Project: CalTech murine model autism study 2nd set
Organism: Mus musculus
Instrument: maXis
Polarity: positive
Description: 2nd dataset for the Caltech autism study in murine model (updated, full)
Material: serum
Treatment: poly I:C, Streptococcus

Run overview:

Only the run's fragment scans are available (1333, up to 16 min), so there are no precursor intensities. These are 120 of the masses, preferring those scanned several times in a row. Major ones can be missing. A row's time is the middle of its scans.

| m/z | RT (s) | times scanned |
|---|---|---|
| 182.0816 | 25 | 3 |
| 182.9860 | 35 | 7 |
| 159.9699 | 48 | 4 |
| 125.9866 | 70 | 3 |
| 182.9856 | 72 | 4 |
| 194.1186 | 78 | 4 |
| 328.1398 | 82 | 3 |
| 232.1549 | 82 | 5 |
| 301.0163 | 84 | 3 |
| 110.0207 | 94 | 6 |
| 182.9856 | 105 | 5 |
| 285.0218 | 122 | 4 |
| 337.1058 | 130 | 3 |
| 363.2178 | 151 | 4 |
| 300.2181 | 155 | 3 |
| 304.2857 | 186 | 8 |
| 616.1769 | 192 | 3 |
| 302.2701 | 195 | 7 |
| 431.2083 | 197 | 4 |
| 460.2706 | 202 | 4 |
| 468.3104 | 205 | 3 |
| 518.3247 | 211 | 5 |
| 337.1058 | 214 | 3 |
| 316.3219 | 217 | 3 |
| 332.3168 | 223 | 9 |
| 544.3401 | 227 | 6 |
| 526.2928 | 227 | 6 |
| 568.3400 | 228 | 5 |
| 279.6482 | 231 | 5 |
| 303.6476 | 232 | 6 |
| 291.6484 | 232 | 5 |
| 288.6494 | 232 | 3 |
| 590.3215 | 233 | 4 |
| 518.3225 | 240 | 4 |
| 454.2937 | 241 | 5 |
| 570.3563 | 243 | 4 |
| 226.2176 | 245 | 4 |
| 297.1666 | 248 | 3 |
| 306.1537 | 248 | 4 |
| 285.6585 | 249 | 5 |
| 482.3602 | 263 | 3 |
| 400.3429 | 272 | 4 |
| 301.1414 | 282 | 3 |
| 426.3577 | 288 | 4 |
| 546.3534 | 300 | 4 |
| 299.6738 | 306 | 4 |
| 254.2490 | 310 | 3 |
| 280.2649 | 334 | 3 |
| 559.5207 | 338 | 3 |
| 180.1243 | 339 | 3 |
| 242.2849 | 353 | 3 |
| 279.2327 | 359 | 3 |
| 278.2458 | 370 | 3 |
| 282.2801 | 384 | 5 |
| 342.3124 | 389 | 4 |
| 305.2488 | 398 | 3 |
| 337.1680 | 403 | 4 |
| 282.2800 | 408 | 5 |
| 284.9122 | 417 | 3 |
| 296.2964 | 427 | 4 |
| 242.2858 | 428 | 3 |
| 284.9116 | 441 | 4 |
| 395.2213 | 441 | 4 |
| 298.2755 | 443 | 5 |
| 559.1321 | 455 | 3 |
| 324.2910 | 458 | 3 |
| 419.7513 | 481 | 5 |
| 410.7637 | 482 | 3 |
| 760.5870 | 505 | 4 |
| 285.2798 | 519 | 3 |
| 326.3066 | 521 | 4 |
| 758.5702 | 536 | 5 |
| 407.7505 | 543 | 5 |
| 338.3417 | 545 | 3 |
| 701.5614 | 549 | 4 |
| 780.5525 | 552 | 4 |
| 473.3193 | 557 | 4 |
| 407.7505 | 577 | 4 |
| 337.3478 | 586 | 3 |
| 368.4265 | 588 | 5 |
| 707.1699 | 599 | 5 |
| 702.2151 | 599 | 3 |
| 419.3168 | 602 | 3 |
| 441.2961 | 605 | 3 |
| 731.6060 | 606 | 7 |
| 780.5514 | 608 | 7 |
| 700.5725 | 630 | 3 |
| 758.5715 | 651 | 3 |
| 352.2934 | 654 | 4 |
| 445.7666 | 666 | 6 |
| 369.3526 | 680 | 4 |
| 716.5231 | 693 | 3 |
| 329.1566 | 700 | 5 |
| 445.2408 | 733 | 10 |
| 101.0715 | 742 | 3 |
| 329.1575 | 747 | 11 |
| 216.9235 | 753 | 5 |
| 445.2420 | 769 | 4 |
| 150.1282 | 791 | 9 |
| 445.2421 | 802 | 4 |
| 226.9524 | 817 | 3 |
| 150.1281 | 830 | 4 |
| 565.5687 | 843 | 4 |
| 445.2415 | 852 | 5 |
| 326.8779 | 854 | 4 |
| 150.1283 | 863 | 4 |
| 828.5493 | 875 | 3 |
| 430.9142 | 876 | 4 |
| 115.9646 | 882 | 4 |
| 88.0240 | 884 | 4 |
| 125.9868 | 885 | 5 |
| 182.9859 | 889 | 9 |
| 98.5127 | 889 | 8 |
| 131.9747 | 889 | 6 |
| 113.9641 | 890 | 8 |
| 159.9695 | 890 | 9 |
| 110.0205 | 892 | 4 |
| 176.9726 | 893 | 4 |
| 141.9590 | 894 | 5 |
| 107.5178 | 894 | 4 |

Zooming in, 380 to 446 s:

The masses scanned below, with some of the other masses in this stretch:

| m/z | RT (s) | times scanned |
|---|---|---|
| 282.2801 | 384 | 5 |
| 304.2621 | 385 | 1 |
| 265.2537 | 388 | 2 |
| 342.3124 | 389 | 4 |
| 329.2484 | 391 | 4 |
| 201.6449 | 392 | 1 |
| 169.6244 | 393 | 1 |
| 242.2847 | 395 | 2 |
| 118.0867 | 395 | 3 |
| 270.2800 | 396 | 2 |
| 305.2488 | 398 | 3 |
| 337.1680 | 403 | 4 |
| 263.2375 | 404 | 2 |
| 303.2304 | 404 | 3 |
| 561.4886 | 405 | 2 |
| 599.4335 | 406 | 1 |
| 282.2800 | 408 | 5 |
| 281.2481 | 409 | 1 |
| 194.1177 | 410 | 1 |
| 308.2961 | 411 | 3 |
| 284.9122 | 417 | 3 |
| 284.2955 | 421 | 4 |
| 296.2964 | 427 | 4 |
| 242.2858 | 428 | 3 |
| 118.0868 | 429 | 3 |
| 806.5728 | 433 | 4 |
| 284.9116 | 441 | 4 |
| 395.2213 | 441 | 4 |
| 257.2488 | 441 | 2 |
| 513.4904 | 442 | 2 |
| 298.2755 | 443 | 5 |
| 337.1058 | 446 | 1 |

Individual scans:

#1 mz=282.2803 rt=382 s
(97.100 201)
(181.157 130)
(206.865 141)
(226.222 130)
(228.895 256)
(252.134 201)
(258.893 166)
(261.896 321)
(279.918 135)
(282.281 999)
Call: Tentative composition C18H36NO+. Some main peaks are unassigned, so the spectrum may be mixed.

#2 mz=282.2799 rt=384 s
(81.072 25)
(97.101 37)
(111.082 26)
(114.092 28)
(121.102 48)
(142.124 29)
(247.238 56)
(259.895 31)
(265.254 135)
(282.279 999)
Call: Tentatively the lipid FA 18:1 amide (C18H35NO, [M+H]+).
Peaks:
- 282.279: C18H36NO+ precursor
- 265.254: C18H33O+ (loss of NH3)
- 142.124: C8H16NO+ (loss of C10H20)
- 121.102: C9H13+
- 114.092: C6H12NO+ (loss of C12H24)
- 97.101: C7H13+ (loss of C11H23NO)

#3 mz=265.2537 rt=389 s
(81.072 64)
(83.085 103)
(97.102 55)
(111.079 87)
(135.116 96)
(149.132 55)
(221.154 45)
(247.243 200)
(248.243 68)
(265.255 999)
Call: Appears at about the same time as scan 2, and the two masses fit one molecule, C18H35NO, as [M+H]+ there and [M+H-NH3]+ here. That would make the ion C18H33O+.

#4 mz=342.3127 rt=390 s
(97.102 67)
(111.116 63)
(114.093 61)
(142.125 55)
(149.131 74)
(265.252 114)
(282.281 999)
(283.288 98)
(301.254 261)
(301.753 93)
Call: Ranked ion formulas (unconfirmed): C19H40N3O2+, score 0.11.

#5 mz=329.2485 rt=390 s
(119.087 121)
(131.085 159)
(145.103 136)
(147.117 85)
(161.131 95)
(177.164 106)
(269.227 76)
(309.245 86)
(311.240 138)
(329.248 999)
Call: Composition C22H33O2+; not identified further.

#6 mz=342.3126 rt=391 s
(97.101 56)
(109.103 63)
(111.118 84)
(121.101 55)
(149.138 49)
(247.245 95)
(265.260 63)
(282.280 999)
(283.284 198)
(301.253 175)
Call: Ranked ion formulas (unconfirmed): C19H40N3O2+, score 0.11.

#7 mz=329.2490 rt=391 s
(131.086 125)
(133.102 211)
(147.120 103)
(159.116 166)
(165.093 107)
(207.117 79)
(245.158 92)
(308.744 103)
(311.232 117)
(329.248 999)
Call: Tentative composition C22H33O2+.

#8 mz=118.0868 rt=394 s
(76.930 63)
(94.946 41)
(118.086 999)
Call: Tentative composition C5H12NO2+.

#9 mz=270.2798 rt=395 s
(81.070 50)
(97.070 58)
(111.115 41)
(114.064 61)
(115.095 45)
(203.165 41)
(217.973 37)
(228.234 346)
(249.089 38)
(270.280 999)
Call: Tentative composition C17H36NO+.
Structure candidates for C17H35NO [M+H]+, most likely first:
- 0.13 N-(propan-2-yl)tetradecanamide, CCCCCCCCCCCCCC(=O)NC(C)C
- 0.09 Capsi-amide, CC(=O)NCCCCCCCCCCCCC(C)C
- 0.06 12-methyl-N-propan-2-yltridecanamide, CC(C)CCCCCCCCCCC(=O)NC(C)C
- 0.72 other
Peaks:
- 270.280: C17H36NO+ precursor
- 228.234: C14H30NO+ (loss of C3H6)
- 81.070: C6H9+

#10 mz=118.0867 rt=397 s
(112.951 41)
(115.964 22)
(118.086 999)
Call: Tentative composition C5H12NO2+. This scan alone may not settle the call.

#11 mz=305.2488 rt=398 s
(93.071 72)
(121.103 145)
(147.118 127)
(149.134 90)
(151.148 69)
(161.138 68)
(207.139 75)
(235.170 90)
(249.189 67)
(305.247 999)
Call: Composition C20H33O2+; not identified further.

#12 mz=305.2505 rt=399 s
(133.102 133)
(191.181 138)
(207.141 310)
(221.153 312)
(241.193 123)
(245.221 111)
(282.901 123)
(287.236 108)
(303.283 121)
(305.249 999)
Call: Tentative composition C20H33O2+. This scan alone may not settle the call.

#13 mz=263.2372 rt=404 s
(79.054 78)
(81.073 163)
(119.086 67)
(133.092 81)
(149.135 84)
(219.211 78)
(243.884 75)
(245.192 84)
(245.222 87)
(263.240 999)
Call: Unassigned.

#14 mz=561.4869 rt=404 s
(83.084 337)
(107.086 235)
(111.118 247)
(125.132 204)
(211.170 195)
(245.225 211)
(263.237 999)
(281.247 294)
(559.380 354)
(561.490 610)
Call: Tentative composition C36H65O4+.
Peaks:
- 561.490: C36H65O4+ precursor
- 281.247: C18H33O2+
- 263.237: C18H31O+
- 211.170: C13H23O2+
- 125.132: C9H17+
- 111.118: C8H15+
- 107.086: C8H11+
- 83.084: C6H11+

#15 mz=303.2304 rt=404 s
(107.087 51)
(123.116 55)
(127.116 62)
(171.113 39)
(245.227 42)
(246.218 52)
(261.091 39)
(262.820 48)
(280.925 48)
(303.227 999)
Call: Composition C18H32NaO2+; not identified further. This ion alone may not settle the call.

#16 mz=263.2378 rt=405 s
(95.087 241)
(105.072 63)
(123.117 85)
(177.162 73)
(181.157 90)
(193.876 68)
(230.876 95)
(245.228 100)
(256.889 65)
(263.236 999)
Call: Composition C18H31O+; not identified further.

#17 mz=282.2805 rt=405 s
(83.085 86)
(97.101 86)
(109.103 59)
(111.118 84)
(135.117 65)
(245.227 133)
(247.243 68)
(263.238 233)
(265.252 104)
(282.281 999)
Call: Composition C18H36NO+; not identified further.
Peaks:
- 282.281: C18H36NO+ precursor
- 265.252: C18H33O+ (loss of NH3)
- 247.243: C18H31+ (loss of H2O + NH3)
- 135.117: C10H15+
- 111.118: C8H15+ (loss of C10H21NO)
- 97.101: C7H13+ (loss of C11H23NO)
- 83.085: C6H11+ (loss of C12H25NO)

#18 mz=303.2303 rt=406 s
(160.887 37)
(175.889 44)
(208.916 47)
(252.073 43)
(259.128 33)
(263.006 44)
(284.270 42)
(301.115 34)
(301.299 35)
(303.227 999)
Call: Composition C18H32NaO2+; not identified further. This ion alone may not settle the call.

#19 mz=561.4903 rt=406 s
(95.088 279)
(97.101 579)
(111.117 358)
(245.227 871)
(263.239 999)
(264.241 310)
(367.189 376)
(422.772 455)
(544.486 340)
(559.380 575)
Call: Tentative composition C36H65O4+. Some main peaks are unassigned, so the spectrum may be mixed.

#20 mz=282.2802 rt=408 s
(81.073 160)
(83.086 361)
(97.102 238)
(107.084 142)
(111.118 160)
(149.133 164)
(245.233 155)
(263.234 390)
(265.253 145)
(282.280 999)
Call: Composition C18H36NO+; not identified further.

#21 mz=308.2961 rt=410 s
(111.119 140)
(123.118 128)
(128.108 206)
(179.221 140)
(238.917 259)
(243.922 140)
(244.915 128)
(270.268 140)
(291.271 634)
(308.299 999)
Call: Neutral losses: NH3 to 291.271.

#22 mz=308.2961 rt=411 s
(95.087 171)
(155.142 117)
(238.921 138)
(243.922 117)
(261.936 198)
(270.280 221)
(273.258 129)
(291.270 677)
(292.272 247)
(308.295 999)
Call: Tentative composition C20H38NO+.
Peaks:
- 308.295: C20H38NO+ precursor
- 291.270: C20H35O+ (loss of NH3)
- 273.258: C20H33+ (loss of H2O + NH3)
- 270.280: C17H36NO+ (loss of C3H2)
- 95.087: C7H11+

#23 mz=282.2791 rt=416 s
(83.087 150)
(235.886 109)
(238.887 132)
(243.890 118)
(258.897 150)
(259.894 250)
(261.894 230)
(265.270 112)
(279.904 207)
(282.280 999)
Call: Tentative composition C18H36NO+. Some main peaks are unassigned, so the spectrum may be mixed.

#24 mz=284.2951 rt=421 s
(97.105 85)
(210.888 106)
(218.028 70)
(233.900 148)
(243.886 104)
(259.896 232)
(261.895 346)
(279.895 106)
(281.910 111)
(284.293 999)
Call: Tentative composition C18H38NO+. Some main peaks are unassigned, so the spectrum may be mixed.

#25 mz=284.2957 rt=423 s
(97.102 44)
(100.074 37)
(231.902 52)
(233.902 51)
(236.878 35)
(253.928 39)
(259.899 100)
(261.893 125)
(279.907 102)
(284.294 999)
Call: Tentative composition C18H38NO+.

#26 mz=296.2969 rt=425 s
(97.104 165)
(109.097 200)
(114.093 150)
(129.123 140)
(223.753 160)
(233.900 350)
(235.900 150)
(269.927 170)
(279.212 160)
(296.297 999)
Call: Tentative composition C19H38NO+. This scan alone may not settle the call. Some main peaks are unassigned, so the spectrum may be mixed.

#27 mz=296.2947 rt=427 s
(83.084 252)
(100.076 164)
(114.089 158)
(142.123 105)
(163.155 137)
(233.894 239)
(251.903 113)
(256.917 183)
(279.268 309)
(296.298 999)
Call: Composition C19H38NO+; not identified further.

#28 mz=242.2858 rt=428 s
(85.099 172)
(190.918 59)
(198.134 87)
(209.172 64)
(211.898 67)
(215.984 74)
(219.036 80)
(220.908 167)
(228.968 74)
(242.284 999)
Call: Tentative composition C16H36N+. This scan alone may not settle the call.

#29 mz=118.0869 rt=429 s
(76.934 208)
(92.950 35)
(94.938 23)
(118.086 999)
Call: Tentative composition C5H12NO2+.

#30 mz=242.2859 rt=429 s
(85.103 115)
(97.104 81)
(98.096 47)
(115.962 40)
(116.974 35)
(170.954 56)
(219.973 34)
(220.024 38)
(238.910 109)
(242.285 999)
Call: Tentative composition C16H36N+. This scan alone may not settle the call.

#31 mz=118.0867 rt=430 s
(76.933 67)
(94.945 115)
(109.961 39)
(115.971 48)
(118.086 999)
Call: Composition C5H12NO2+; not identified further.

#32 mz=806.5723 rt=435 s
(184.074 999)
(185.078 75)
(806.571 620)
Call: C46H81NO8P+; most likely C46H80NO8P as [M+H]+. No structure assigned. Likely class: Glycerophospholipids. This scan alone may not settle the call.
Peaks:
- 806.571: C46H81NO8P+ precursor
- 184.074: C5H15NO4P+

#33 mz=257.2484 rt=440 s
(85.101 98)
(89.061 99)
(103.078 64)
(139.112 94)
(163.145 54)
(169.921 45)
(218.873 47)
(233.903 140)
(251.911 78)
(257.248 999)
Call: Tentative composition C16H33O2+.

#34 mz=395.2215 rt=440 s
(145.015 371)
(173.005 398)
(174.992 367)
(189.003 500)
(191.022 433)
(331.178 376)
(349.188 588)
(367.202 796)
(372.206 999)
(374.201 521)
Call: No annotation.

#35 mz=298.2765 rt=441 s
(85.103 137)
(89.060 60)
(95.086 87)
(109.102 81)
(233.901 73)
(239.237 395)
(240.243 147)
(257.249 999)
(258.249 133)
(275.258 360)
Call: Tentative composition C18H36NO2+. This scan alone may not settle the call.
Peaks:
- 257.249: C16H33O2+ (loss of C2H3N)
- 239.237: C16H31O+ (loss of C2H5NO)
- 109.102: C8H13+ (loss of C10H23NO2)
- 95.086: C7H11+
- 85.103: C6H13+

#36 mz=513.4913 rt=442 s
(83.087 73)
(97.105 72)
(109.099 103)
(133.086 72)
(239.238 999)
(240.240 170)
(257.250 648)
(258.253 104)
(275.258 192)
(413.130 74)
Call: The ion at 257.250 would be the monomer if this is a proton-bound dimer. Ranked ion formulas (unconfirmed): C32H65O4+, score 0.42.

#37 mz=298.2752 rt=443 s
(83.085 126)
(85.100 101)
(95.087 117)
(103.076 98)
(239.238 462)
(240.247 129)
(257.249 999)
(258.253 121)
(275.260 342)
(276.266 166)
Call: Composition C18H36NO2+; not identified further.
Peaks:
- 257.249: C16H33O2+ (loss of C2H3N)
- 239.238: C16H31O+ (loss of C2H5NO)
- 103.076: C5H11O2+ (loss of C13H25N)
- 85.100: C6H13+
- 83.085: C6H11+

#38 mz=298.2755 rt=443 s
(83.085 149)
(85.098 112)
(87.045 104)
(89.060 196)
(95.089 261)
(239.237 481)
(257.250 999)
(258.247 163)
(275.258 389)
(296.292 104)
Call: Composition C18H36NO2+; not identified further. This scan alone may not settle the call. Some main peaks are unassigned, so the spectrum may be mixed.

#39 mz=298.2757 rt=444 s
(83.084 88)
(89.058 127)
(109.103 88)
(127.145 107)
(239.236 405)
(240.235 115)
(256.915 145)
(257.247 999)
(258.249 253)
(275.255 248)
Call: Composition C18H36NO2+; not identified further. This scan alone may not settle the call.
Peaks:
- 257.247: C16H33O2+ (loss of C2H3N)
- 239.236: C16H31O+ (loss of C2H5NO)

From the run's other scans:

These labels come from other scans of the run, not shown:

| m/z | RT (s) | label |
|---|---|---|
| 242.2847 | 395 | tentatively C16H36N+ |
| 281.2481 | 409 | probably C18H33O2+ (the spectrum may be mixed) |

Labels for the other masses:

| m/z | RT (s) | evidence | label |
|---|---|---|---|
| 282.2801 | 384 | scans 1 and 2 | tentatively FA 18:1 amide, C18H35NO [M+H]+, usually a lab contaminant |
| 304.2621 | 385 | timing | probably [M+Na]+ of the molecule that gives 282.2801 (tentatively FA 18:1 amide), usually a lab contaminant |
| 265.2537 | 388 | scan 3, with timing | probably [M+H-NH3]+ of the molecule that gives 282.2801 (tentatively FA 18:1 amide), usually a lab contaminant |
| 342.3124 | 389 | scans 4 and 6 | unlabelled |
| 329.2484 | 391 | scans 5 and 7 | probably C22H33O2+ |
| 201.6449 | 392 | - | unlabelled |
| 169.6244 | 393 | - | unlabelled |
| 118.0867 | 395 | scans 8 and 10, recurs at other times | tentatively C5H12NO2+ (perhaps background, or a peak's tail) |
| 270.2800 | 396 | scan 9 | tentatively C17H36NO+ |
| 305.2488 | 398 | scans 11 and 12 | probably C20H33O2+ |
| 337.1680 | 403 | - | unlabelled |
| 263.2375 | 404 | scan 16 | probably C18H31O+ |
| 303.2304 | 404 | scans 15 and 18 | probably C18H32NaO2+ |
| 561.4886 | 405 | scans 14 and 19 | tentatively C36H65O4+ |
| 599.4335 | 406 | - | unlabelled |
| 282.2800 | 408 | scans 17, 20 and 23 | C18H36NO+ |
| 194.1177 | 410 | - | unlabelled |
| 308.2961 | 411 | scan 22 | tentatively C20H38NO+ |
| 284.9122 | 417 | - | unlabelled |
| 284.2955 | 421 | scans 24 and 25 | tentatively C18H38NO+ (the spectrum may be mixed) |
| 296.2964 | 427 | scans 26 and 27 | tentatively C19H38NO+ (the spectrum may be mixed) |
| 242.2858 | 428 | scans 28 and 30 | tentatively C16H36N+ |
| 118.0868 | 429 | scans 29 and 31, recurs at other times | tentatively C5H12NO2+ (perhaps background, or a peak's tail) |
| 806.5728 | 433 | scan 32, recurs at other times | probably C46H80NO8P [M+H]+ (perhaps background, or a peak's tail) |
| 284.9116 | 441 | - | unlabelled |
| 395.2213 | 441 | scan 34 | unlabelled |
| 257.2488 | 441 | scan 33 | tentatively C16H33O2+ |
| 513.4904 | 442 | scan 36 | unlabelled |
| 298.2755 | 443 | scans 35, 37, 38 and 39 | tentatively C18H36NO2+ |
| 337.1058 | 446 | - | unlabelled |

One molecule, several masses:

- At 384 s, 3 masses probably come from one molecule, tentatively FA 18:1 amide (C18H35NO), usually a lab contaminant: 282.2801 [M+H]+, 304.2621 [M+Na]+ and 265.2537 [M+H-NH3]+.